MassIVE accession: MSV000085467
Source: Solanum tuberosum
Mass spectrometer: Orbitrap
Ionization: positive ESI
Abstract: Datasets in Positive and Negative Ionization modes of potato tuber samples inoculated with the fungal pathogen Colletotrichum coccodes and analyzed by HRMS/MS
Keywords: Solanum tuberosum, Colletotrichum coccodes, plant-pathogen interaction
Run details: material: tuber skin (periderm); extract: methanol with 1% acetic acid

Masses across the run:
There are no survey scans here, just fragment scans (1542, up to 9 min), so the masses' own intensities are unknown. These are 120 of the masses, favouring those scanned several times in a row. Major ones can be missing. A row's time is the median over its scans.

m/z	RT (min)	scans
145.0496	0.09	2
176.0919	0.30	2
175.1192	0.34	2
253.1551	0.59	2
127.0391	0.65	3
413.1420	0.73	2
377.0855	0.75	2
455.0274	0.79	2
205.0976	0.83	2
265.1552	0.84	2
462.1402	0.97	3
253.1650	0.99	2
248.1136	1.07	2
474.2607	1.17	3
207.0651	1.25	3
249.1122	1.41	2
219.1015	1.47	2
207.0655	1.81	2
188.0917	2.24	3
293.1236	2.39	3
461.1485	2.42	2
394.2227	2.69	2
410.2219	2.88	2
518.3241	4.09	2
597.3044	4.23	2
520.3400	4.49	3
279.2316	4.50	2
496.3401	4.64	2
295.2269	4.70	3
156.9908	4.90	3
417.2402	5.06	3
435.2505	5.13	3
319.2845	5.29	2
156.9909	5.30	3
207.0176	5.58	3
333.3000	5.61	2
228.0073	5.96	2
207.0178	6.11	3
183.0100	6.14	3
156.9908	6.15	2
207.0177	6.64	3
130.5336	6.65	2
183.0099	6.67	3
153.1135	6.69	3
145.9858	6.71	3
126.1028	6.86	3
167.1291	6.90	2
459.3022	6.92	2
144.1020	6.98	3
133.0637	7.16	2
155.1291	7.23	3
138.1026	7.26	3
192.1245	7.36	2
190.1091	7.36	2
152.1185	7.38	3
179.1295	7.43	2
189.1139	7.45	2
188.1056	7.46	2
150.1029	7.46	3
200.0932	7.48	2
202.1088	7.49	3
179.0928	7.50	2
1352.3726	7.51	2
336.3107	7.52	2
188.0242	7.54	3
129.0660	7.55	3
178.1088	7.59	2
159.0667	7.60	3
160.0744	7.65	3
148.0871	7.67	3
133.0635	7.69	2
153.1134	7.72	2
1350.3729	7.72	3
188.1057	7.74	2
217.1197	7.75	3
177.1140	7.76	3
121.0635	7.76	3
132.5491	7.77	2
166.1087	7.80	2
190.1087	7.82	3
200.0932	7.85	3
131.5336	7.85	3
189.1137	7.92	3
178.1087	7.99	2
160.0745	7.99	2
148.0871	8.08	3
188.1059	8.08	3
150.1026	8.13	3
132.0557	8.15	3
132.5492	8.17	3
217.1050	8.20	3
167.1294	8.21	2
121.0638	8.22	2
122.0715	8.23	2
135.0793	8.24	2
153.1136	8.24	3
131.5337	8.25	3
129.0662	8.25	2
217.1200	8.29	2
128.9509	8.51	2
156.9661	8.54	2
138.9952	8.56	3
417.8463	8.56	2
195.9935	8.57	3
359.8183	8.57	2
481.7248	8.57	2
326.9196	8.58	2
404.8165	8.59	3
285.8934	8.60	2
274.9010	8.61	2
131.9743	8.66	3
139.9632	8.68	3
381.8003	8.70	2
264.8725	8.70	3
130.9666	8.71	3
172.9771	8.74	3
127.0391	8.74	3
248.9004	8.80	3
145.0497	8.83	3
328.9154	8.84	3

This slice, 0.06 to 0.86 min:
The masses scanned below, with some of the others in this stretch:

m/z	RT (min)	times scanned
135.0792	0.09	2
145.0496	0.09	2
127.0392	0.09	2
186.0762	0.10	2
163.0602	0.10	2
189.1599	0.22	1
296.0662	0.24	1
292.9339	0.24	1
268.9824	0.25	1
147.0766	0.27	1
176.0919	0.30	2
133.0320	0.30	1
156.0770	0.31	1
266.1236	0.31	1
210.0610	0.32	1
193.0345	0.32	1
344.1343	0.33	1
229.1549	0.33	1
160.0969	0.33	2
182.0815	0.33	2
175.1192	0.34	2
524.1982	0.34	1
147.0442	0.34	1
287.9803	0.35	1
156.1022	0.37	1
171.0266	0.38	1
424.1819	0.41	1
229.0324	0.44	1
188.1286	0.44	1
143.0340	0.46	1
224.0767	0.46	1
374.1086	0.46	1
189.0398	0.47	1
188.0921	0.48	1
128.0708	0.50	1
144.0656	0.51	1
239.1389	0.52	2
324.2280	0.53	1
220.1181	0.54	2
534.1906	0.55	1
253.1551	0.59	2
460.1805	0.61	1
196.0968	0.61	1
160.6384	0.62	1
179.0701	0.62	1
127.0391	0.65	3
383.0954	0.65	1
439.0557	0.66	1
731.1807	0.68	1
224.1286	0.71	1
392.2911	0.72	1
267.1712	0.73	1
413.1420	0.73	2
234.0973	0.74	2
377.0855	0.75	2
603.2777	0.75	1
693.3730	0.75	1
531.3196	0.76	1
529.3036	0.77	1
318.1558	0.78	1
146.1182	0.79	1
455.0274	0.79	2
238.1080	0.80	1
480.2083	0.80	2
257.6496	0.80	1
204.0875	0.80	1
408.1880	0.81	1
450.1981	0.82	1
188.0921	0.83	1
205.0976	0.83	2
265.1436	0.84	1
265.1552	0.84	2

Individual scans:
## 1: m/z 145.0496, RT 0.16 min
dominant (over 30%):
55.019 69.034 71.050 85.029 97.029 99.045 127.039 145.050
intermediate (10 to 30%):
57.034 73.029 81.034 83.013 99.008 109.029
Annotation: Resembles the [M+H-H2O]+ spectrum of Monomethyl glutaric acid (COC(=O)CCCC(=O)O, m/z 129.0546); the precursor differs by +O. Ion formula C6H9O4+. Likely change: an extra oxygen (hydroxylated or oxidized form). The link is tentative.
Annotated peaks: 55.019 C3H3O+ (C3H6O3 lost) | 57.034 C3H5O+ (C3H4O3 lost) | 69.034 C4H5O+ (C2H4O3 lost) | 71.050 C4H7O+ (C2H2O3 lost) | 73.029 C3H5O2+ (C3H4O2 lost) | 81.034 C5H5O+ (CH2O2 + H2O lost) | 85.029 C4H5O2+ (C2H4O2 lost) | 97.029 C5H5O2+ (CH4O2 lost) | 99.045 C5H7O2+ (CH2O2 lost) | 127.039 C6H7O3+ (H2O lost) | 145.050 C6H9O4+ precursor

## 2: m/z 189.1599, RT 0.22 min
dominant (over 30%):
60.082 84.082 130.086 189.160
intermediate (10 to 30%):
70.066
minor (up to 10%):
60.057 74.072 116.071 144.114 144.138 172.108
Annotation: The ion is C9H21N2O2+.
Annotated peaks: 60.082 C3H10N+ (C6H11NO2 lost) | 70.066 C4H8N+ (C5H13NO2 lost) | 84.082 C5H10N+ (C4H11NO2 lost) | 116.071 C5H10NO2+ (C4H11N lost) | 130.086 C6H12NO2+ (C3H9N lost) | 144.138 C8H18NO+ (CH3NO lost) | 189.160 C9H21N2O2+ precursor

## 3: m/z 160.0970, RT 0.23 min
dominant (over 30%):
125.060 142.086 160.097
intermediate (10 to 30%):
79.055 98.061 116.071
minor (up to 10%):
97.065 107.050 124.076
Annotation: The ion is C7H14NO3+.
Annotated peaks: 79.055 C6H7+ | 98.061 C5H8NO+ (C2H6O2 lost) | 107.050 C7H7O+ (2 H2O + NH3 lost) | 116.071 C5H10NO2+ (C2H4O lost) | 125.060 C7H9O2+ (H2O + NH3 lost) | 142.086 C7H12NO2+ (H2O lost) | 160.097 C7H14NO3+ precursor

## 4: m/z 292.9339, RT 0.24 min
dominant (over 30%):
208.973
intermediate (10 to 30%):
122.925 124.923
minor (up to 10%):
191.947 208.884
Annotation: Reads as inorganic or metal-containing ion.

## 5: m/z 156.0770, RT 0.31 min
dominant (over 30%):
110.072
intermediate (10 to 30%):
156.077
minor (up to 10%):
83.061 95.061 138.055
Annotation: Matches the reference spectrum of histidine. Formula C6H9N3O2, ion [M+H]+, structure NC(Cc1cnc[nH]1)C(=O)O.
Annotated peaks: 83.061 C4H7N2+ (C2H3NO2 lost) | 95.061 C5H7N2+ (CH3NO2 lost) | 110.072 C5H8N3+ histidine immonium | 156.077 C6H10N3O2+ precursor

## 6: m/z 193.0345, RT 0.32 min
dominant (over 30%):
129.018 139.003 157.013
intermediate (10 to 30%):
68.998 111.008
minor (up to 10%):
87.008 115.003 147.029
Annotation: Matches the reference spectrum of Citric acid. Formula C6H8O7, ion [M+H]+, structure O=C(O)CC(O)(CC(=O)O)C(=O)O.
Annotated peaks: 68.998 C3HO2+ (C3H8O5 lost) | 87.008 C3H3O3+ (C3H6O4 lost) | 111.008 C5H3O3+ | 115.003 C4H3O4+ (C2H6O3 lost) | 129.018 C5H5O4+ (CH2O2 + H2O lost) | 147.029 C5H7O5+ (CH2O2 lost) | 157.013 C6H5O5+ (2 H2O lost)

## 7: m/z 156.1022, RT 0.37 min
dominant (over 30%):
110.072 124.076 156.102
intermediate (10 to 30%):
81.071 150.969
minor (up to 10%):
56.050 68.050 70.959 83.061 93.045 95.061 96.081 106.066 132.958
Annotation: The ion is C8H14NO2+. This scan alone may not settle the call.

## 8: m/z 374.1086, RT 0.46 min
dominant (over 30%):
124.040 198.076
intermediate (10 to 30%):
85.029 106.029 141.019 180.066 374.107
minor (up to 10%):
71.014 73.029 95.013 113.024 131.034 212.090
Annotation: Ion C15H20NO10+, likely [M+H]+ of C15H19NO10; structure open.
Structure candidates for C15H19NO10 [M+H]+, most likely first: O=C(OCC(O)COC1OC(C(=O)O)C(O)C(O)C1O)c1cccnc1 (in silico) (0.15) | O=C(OCC(CO)OC1OC(C(=O)O)C(O)C(O)C1O)c1cccnc1 (in silico) (0.06) | other (0.79)
Annotated peaks: 71.014 C3H3O2+ | 73.029 C3H5O2+ | 85.029 C4H5O2+ | 106.029 C6H4NO+ | 113.024 C5H5O3+ | 124.040 C6H6NO2+ | 131.034 C5H7O4+ | 141.019 C6H5O4+ | 180.066 C9H10NO3+ (C6H10O7 lost) | 198.076 C9H12NO4+ (C6H8O6 lost) | 374.107 C15H20NO10+ precursor

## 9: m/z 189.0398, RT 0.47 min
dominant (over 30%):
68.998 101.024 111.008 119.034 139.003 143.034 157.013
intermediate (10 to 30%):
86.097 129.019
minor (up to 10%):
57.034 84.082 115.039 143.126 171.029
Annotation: Level 4: C7H8O6 | [M+H]+.
Annotated peaks: 57.034 C3H5O+ (C4H4O5 lost) | 68.998 C3HO2+ (C4H8O4 lost) | 101.024 C4H5O3+ (C3H4O3 lost) | 111.008 C5H3O3+ (C2H6O3 lost) | 115.039 C5H7O3+ (C2H2O3 lost) | 119.034 C4H7O4+ (C3H2O2 lost) | 129.019 C5H5O4+ (C2H4O2 lost) | 143.034 C6H7O4+ (CH2O2 lost) | 157.013 C6H5O5+ (CH4O lost) | 171.029 C7H7O5+ (H2O lost)

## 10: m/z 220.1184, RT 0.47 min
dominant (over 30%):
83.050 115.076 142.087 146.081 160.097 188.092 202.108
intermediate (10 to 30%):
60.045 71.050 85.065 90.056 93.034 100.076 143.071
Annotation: Ion C9H18NO5+, likely [M+H]+ of C9H17NO5; structure open.
Annotated peaks: 60.045 C2H6NO+ (C7H12O4 lost) | 71.050 C4H7O+ (C5H11NO4 lost) | 83.050 C5H7O+ (C4H11NO4 lost) | 85.065 C5H9O+ (C4H9NO4 lost) | 90.056 C3H8NO2+ (C6H10O3 lost) | 93.034 C6H5O+ | 100.076 C5H10NO+ (C4H8O4 lost) | 115.076 C6H11O2+ (C3H7NO3 lost) | 142.087 C7H12NO2+ (C2H6O3 lost) | 143.071 C7H11O3+ (C2H7NO2 lost) | 146.081 C6H12NO3+ (C3H6O2 lost) | 160.097 C7H14NO3+ (C2H4O2 lost) | 188.092 C8H14NO4+ (CH4O lost) | 202.108 C9H16NO4+ (H2O lost)

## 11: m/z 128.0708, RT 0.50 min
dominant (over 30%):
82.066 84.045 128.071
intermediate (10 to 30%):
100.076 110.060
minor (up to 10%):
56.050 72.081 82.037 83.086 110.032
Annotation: The ion is C6H10NO2+.
Structure candidates for C6H11NO3 [M+H-H2O]+, most likely first: 4-amino-5-oxohexanoic acid, CC(=O)C(N)CCC(=O)O (0.13) | Allysine, NC(CCCC=O)C(=O)O (0.03) | other (0.84)
Annotated peaks: 82.066 C5H8N+ (CH2O2 lost) | 84.045 C4H6NO+ (C2H4O lost) | 100.076 C5H10NO+ (CO lost) | 110.060 C6H8NO+ (H2O lost) | 128.071 C6H10NO2+ precursor

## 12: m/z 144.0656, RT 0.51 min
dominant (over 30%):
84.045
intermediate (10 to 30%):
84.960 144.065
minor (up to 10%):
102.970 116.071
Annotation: The ion is C6H10NO3+. Likely class: Carboxylic acids and derivatives.
Structure candidates, most likely first: Methyl L-pyroglutamate, COC(=O)C1CCC(O)=N1 as [M+H]+ (0.37) | Glutamic acid gamma methyl ester, COC(=O)CCC(N)C(=O)O as [M+H-H2O]+ (0.05) | methyl glutamate, COC(=O)C(N)CCC(=O)O as [M+H-H2O]+ (0.04) | other (0.54)
Annotated peaks: 84.045 C4H6NO+ (C2H4O2 lost) | 116.071 C5H10NO2+ (CO lost) | 144.065 C6H10NO3+ precursor

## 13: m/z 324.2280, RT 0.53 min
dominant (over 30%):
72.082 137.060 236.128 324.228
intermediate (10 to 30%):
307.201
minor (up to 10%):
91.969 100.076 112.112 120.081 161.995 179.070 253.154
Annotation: Ion C17H30N3O3+, likely [M+H]+ of C17H29N3O3; structure open.
Structure candidates for C17H29N3O3 [M+H]+, most likely first: COc1cc(CCC(=O)NCCCNCCCCN)ccc1O (in silico) (0.19) | COc1cc(CCC(=O)NCCCCNCCCN)ccc1O (in silico) (0.03) | other (0.78)
Annotated peaks: 72.082 C4H10N+ | 100.076 C5H10NO+ | 112.112 C7H14N+ | 137.060 C8H9O2+ (C9H21N3O lost) | 236.128 C13H18NO3+ (C4H12N2 lost) | 253.154 C13H21N2O3+ (C4H9N lost) | 307.201 C17H27N2O3+ (NH3 lost) | 324.228 C17H30N3O3+ precursor

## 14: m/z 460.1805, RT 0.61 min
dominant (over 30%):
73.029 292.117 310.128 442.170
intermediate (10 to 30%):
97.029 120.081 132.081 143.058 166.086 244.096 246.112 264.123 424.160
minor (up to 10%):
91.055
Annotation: Ion C20H30NO11+, likely [M+H]+ of C20H29NO11; structure open.
Structure candidates for C20H29NO11 [M+H]+, most likely first: O=C(O)C(Cc1ccccc1)NCC1(O)OCC(O)C(OC2OCC(O)C(O)C2O)C1O (in silico) (0.15) | O=C(O)C(Cc1ccccc1)NCC1(O)OCC(OC2OCC(O)C(O)C2O)C(O)C1O (in silico) (0.05) | other (0.80)
Annotated peaks: 73.029 C3H5O2+ | 91.055 C7H7+ | 97.029 C5H5O2+ | 120.081 C8H10N+ | 132.081 C9H10N+ | 166.086 C9H12NO2+ | 244.096 C11H16O6+• | 246.112 C14H16NO3+ | 264.123 C14H18NO4+ (C6H12O7 lost) | 292.117 C15H18NO5+ (C5H12O6 lost) | 310.128 C15H20NO6+ (C5H10O5 lost) | 424.160 C20H26NO9+ (2 H2O lost) | 442.170 C20H28NO10+ (H2O lost)

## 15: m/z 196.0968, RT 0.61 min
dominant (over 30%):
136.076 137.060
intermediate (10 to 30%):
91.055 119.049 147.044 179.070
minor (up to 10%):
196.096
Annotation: C10H13NO3, seen as [M+H]+. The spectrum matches Tyrosine methyl ester, COC(=O)C(N)Cc1ccc(O)cc1 (MSI level 2).
Annotated peaks: 91.055 C7H7+ benzyl/tropylium | 119.049 C8H7O+ (C2H7NO2 lost) | 136.076 C8H10NO+ tyrosine immonium | 137.060 C8H9O2+ (C2H5NO lost) | 147.044 C9H7O2+ | 179.070 C10H11O3+ (NH3 lost) | 196.096 C10H14NO3+ precursor

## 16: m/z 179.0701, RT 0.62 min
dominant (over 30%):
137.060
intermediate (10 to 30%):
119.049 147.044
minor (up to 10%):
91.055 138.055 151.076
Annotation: Comes out with scan 15, and the two masses fit one molecule, C10H13NO3, as [M+H]+ there and [M+H-NH3]+ here. The ion is then C10H11O3+.
Annotated peaks: 91.055 C7H7+ (C3H4O3 lost) | 119.049 C8H7O+ (C2H4O2 lost) | 137.060 C8H9O2+ (C2H2O lost) | 147.044 C9H7O2+ (CH4O lost)

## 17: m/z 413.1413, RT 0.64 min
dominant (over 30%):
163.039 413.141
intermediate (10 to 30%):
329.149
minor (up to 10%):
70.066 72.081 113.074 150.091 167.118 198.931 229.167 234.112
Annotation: [M+H]+ of C15H20N6O8; best candidate, uncertain: N6-Threonylcarbamoyladenosine, CC(O)C(NC(=O)Nc1ncnc2c1ncn2C1OC(CO)C(O)C1O)C(=O)O. This scan alone may not settle the call.
Structure candidates for C15H20N6O8 [M+H]+, most likely first: N6-Threonylcarbamoyladenosine, CC(O)C(NC(=O)Nc1ncnc2c1ncn2C1OC(CO)C(O)C1O)C(=O)O (0.59) | other (0.41)
Annotated peaks: 70.066 C4H8N+ | 72.081 C4H10N+ | 150.091 C9H12NO+ | 163.039 C9H7O3+ | 167.118 C9H15N2O+ | 413.141 C15H21N6O8+ precursor

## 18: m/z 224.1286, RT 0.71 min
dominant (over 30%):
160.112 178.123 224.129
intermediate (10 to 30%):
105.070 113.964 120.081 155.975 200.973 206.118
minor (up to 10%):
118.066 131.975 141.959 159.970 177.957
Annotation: C12H17NO3, [M+H]+: CC(O)CNC(Cc1ccccc1)C(=O)O or an isomer (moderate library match).
Annotated peaks: 105.070 C8H9+ (C4H9NO3 lost) | 118.066 C8H8N+ (C4H10O3 lost) | 120.081 C8H10N+ (C4H8O3 lost) | 160.112 C11H14N+ (CH2O2 + H2O lost) | 178.123 C11H16NO+ (CH2O2 lost) | 206.118 C12H16NO2+ (H2O lost) | 224.129 C12H18NO3+ precursor

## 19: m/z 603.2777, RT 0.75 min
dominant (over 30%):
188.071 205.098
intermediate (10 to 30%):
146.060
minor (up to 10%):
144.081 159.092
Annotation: Tentative formulas, best first: C27H43N2O13+, score 0.13. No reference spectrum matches.

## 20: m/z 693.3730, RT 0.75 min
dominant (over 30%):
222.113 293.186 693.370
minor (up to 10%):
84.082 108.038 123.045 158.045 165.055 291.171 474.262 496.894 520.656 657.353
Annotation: Ion C34H53N4O11+, likely [M+H]+ of C34H52N4O11; structure open. Likely class: Phenols.
Annotated peaks: 84.082 C5H10N+ | 123.045 C7H7O2+ | 158.045 C6H8NO4+ | 165.055 C9H9O3+ | 222.113 C12H16NO3+ | 291.171 C16H23N2O3+ | 293.186 C16H25N2O3+ | 474.262 C25H36N3O6+ | 657.353 C34H49N4O9+ (2 H2O lost) | 693.370 C34H53N4O11+ precursor

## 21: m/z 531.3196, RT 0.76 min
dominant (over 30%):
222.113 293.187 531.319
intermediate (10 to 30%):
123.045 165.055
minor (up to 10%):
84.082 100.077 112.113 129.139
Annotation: Likely Kukoamine A, O=C(CCc1ccc(O)c(O)c1)NCCCNCCCCNCCCNC(=O)CCc1ccc(O)c(O)c1 (C28H42N4O6, [M+H]+).
Structure candidates for C28H42N4O6 [M+H]+, most likely first: Kukoamine A, O=C(CCc1ccc(O)c(O)c1)NCCCNCCCCNCCCNC(=O)CCc1ccc(O)c(O)c1 (0.82) | Kukoamine B, NCCCN(CCCCNCCCNC(=O)CCc1ccc(O)c(O)c1)C(=O)CCc1ccc(O)c(O)c1 (0.14) | other (0.04)
Annotated peaks: 84.082 C5H10N+ | 112.113 C7H14N+ | 123.045 C7H7O2+ | 165.055 C9H9O3+ | 222.113 C12H16NO3+ | 293.187 C16H25N2O3+ | 531.319 C28H43N4O6+ precursor

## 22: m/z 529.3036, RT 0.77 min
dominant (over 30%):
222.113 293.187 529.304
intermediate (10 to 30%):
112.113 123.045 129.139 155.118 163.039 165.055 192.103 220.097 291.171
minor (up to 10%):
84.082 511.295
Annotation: Level 3: related to the [M+H]+ ion of Kukoamine B, NCCCN(CCCCNCCCNC(=O)CCc1ccc(O)c(O)c1)C(=O)CCc1ccc(O)c(O)c1, with -H2 (-2.0157 Da). Formula C28H40N4O6, [M+H]+. The scaffold is a hypothesis.
Annotated peaks: 84.082 C5H10N+ | 112.113 C7H14N+ | 123.045 C7H7O2+ | 129.139 C7H17N2+ | 163.039 C9H7O3+ | 165.055 C9H9O3+ | 220.097 C12H14NO3+ | 222.113 C12H16NO3+ | 291.171 C16H23N2O3+ | 293.187 C16H25N2O3+ | 529.304 C28H41N4O6+ precursor

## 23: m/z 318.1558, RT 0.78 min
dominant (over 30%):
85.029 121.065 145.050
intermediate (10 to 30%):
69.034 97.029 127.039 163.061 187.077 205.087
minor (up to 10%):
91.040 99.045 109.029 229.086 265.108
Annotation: C14H20O7, seen as [M+NH4]+. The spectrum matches Salidroside, OCC1OC(OCCc2ccc(O)cc2)C(O)C(O)C1O (MSI level 2). Alternative with the same formula: 2-[4-(2-hydroxyethyl)phenoxy]-6-(hydroxymethyl)oxane-3,4,5-triol (OCCc1ccc(OC2OC(CO)C(O)C(O)C2O)cc1).
Annotated peaks: 69.034 C4H5O+ | 85.029 C4H5O2+ | 91.040 C3H7O3+ | 97.029 C5H5O2+ | 99.045 C5H7O2+ | 109.029 C6H5O2+ | 121.065 C8H9O+ (C6H15NO6 lost) | 127.039 C6H7O3+ (C8H17NO4 lost) | 145.050 C6H9O4+ (C8H15NO3 lost) | 187.077 C12H11O2+ | 205.087 C12H13O3+ | 229.086 C14H13O3+

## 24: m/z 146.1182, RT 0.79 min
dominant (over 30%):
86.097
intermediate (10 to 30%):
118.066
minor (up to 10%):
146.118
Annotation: The ion is C7H16NO2+. Likely class: Carboxylic acids and derivatives.
Annotated peaks: 86.097 C5H12N+ (C2H4O2 lost) | 146.118 C7H16NO2+ precursor

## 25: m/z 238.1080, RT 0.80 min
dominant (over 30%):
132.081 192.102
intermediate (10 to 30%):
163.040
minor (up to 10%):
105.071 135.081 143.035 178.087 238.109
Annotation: Ion C12H16NO4+, likely [M+H]+ of C12H15NO4; structure open.
Structure candidates for C12H15NO4 [M+H]+, most likely first: 2-(2-carboxyethylamino)-3-phenylpropanoic acid, O=C(O)CCNC(Cc1ccccc1)C(=O)O (in silico) (0.22) | other (0.78)
Annotated peaks: 105.071 C8H9+ (C4H7NO4 lost) | 132.081 C9H10N+ (C3H6O4 lost) | 143.035 C6H7O4+ (C6H9N lost) | 163.040 C9H7O3+ (C3H9NO lost) | 178.087 C10H12NO2+ (C2H4O2 lost) | 192.102 C11H14NO2+ (CH2O2 lost) | 238.109 C12H16NO4+ precursor

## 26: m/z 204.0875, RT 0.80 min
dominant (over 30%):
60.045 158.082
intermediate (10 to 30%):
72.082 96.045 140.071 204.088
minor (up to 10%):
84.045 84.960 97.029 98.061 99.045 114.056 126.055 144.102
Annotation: The ion is C8H14NO5+.
Annotated peaks: 60.045 C2H6NO+ (C6H8O4 lost) | 72.082 C4H10N+ (C4H4O5 lost) | 84.045 C4H6NO+ (C4H8O4 lost) | 96.045 C5H6NO+ (C3H8O4 lost) | 97.029 C5H5O2+ (C3H9NO3 lost) | 98.061 C5H8NO+ (C3H6O4 lost) | 99.045 C5H7O2+ (C3H7NO3 lost) | 114.056 C5H8NO2+ (C3H6O3 lost) | 126.055 C6H8NO2+ (C2H6O3 lost) | 140.071 C7H10NO2+ (CH2O2 + H2O lost) | 158.082 C7H12NO3+ (CH2O2 lost) | 204.088 C8H14NO5+ precursor

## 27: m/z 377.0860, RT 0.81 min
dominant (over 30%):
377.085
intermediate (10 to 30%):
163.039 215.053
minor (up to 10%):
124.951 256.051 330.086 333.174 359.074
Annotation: Tentatively Chlorogenic Acid, O=C(C=Cc1ccc(O)c(O)c1)OC1CC(O)(C(=O)O)CC(O)C1O or a related isomer (C16H18O9, [M+Na]+).
Structure candidates for C16H18O9 [M+Na]+, most likely first: Chlorogenic Acid, O=C(C=Cc1ccc(O)c(O)c1)OC1CC(O)(C(=O)O)CC(O)C1O (0.29) | 1-Caffeoylquinic acid, O=C(C=Cc1ccc(O)c(O)c1)OC1(C(=O)O)CC(O)C(O)C(O)C1 (0.04) | other (0.67)
Annotated peaks: 163.039 C9H7O3+ | 215.053 C7H12NaO6+ (C9H6O3 lost) | 359.074 C16H16NaO8+ (H2O lost) | 377.085 C16H18NaO9+ precursor

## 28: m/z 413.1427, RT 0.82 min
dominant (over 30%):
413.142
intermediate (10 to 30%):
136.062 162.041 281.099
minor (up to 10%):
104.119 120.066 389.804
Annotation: Likely N6-Threonylcarbamoyladenosine, CC(O)C(NC(=O)Nc1ncnc2c1ncn2C1OC(CO)C(O)C1O)C(=O)O (C15H20N6O8, [M+H]+). Likely class: Purine nucleosides.
Structure candidates for C15H20N6O8 [M+H]+, most likely first: N6-Threonylcarbamoyladenosine, CC(O)C(NC(=O)Nc1ncnc2c1ncn2C1OC(CO)C(O)C1O)C(=O)O (0.76) | other (0.24)
Annotated peaks: 104.119 C4H14N3+ | 120.066 C4H10NO3+ | 136.062 C5H6N5+ protonated adenine | 162.041 C6H4N5O+ | 413.142 C15H21N6O8+ precursor

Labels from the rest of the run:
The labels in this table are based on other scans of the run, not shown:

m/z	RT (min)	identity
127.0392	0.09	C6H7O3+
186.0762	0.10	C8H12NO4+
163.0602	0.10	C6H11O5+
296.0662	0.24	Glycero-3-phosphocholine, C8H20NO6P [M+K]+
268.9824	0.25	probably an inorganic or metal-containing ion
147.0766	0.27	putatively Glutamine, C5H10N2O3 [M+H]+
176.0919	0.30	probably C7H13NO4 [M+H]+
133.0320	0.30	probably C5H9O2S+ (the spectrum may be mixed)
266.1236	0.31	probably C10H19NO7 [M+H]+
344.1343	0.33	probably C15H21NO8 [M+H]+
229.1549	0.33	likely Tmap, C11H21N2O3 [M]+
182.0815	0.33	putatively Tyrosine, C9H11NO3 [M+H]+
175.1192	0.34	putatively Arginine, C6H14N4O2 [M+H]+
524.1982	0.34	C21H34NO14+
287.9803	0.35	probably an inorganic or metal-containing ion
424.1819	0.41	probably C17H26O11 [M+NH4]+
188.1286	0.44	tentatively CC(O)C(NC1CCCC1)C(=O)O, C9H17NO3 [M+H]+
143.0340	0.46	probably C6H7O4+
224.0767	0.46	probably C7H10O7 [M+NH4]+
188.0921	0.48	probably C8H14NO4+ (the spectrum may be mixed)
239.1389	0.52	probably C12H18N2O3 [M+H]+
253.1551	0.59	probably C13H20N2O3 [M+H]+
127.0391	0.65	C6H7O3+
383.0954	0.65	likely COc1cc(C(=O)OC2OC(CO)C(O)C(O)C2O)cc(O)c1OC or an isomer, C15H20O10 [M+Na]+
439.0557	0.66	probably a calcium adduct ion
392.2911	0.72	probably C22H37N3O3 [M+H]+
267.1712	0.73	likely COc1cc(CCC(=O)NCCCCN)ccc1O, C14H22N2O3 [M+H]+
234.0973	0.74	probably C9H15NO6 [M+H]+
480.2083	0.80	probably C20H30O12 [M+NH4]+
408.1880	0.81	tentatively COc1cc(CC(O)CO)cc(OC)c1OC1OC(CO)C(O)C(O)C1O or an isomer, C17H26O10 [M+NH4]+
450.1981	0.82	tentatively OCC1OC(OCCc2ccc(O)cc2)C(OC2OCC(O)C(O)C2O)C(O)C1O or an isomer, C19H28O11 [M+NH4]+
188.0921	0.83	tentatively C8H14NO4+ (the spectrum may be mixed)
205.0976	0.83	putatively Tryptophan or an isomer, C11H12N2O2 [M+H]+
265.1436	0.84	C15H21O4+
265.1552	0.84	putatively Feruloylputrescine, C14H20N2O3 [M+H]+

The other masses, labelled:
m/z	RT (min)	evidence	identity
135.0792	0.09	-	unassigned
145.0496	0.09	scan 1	C6H9O4+
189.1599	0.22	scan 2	C9H21N2O2+
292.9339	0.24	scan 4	probably an inorganic or metal-containing ion
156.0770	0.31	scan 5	putatively histidine, C6H9N3O2 [M+H]+
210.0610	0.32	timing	probably [M+NH4]+ of the molecule that gives 193.0345 (putatively Citric acid)
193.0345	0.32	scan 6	putatively Citric acid, C6H8O7 [M+H]+
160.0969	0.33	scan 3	C7H14NO3+
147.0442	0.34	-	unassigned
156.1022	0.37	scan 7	probably C8H14NO2+
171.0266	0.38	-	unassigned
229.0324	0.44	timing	probably [M+Na]+ of the molecule that gives 224.0767 (C7H10O7)
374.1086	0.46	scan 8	probably C15H19NO10 [M+H]+
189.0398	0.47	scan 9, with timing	probably [M+H-H2O]+ of the molecule that gives 224.0767 (C7H10O7)
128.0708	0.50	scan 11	C6H10NO2+
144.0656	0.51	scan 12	C6H10NO3+
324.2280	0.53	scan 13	probably C17H29N3O3 [M+H]+
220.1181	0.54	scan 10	probably C9H17NO5 [M+H]+
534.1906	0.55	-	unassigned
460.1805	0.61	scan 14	probably C20H29NO11 [M+H]+
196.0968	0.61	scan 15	putatively Tyrosine methyl ester, C10H13NO3 [M+H]+
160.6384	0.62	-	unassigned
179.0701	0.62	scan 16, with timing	probably [M+H-NH3]+ of the molecule that gives 196.0968 (putatively Tyrosine methyl ester)
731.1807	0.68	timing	probably [2M+Na]+ of the molecule that gives 377.0855 (tentatively Chlorogenic Acid or an isomer)
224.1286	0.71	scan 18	tentatively CC(O)CNC(Cc1ccccc1)C(=O)O or an isomer, C12H17NO3 [M+H]+
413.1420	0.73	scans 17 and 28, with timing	likely N6-Threonylcarbamoyladenosine, C15H20N6O8 [M+H]+, though it may just be [M+Na]+ of the molecule that gives 408.1880 (tentatively COc1cc(CC(O)CO)cc(OC)c1OC1OC(CO)C(O)C(O)C1O or an isomer)
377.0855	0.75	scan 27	tentatively Chlorogenic Acid or an isomer, C16H18O9 [M+Na]+
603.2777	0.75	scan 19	unassigned
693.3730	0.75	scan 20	probably C34H52N4O11 [M+H]+
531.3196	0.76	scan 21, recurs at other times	likely Kukoamine A, C28H42N4O6 [M+H]+ (perhaps background, or a peak's tail)
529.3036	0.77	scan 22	probably C28H40N4O6 [M+H]+
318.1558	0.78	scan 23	putatively Salidroside or an isomer, C14H20O7 [M+NH4]+
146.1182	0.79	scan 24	C7H16NO2+
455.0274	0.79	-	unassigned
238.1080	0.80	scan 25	probably C12H15NO4 [M+H]+
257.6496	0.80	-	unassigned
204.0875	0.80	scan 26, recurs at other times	C8H14NO5+ (perhaps background, or a peak's tail)

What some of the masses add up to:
- At 0.32 min, 2 masses probably come from one molecule, putatively Citric acid (C6H8O7): 193.0345 [M+H]+ and 210.0610 [M+NH4]+.
- At 0.46 min, 3 masses probably come from one molecule, C7H10O7: 224.0767 [M+NH4]+, 229.0324 [M+Na]+ and 189.0398 [M+H-H2O]+.
- At 0.61 min, 2 masses probably come from one molecule, putatively Tyrosine methyl ester (C10H13NO3): 196.0968 [M+H]+ and 179.0701 [M+H-NH3]+.
- At 0.75 min, 2 masses probably come from one molecule, tentatively Chlorogenic Acid or an isomer (C16H18O9): 377.0855 [M+Na]+ and 731.1807 [2M+Na]+.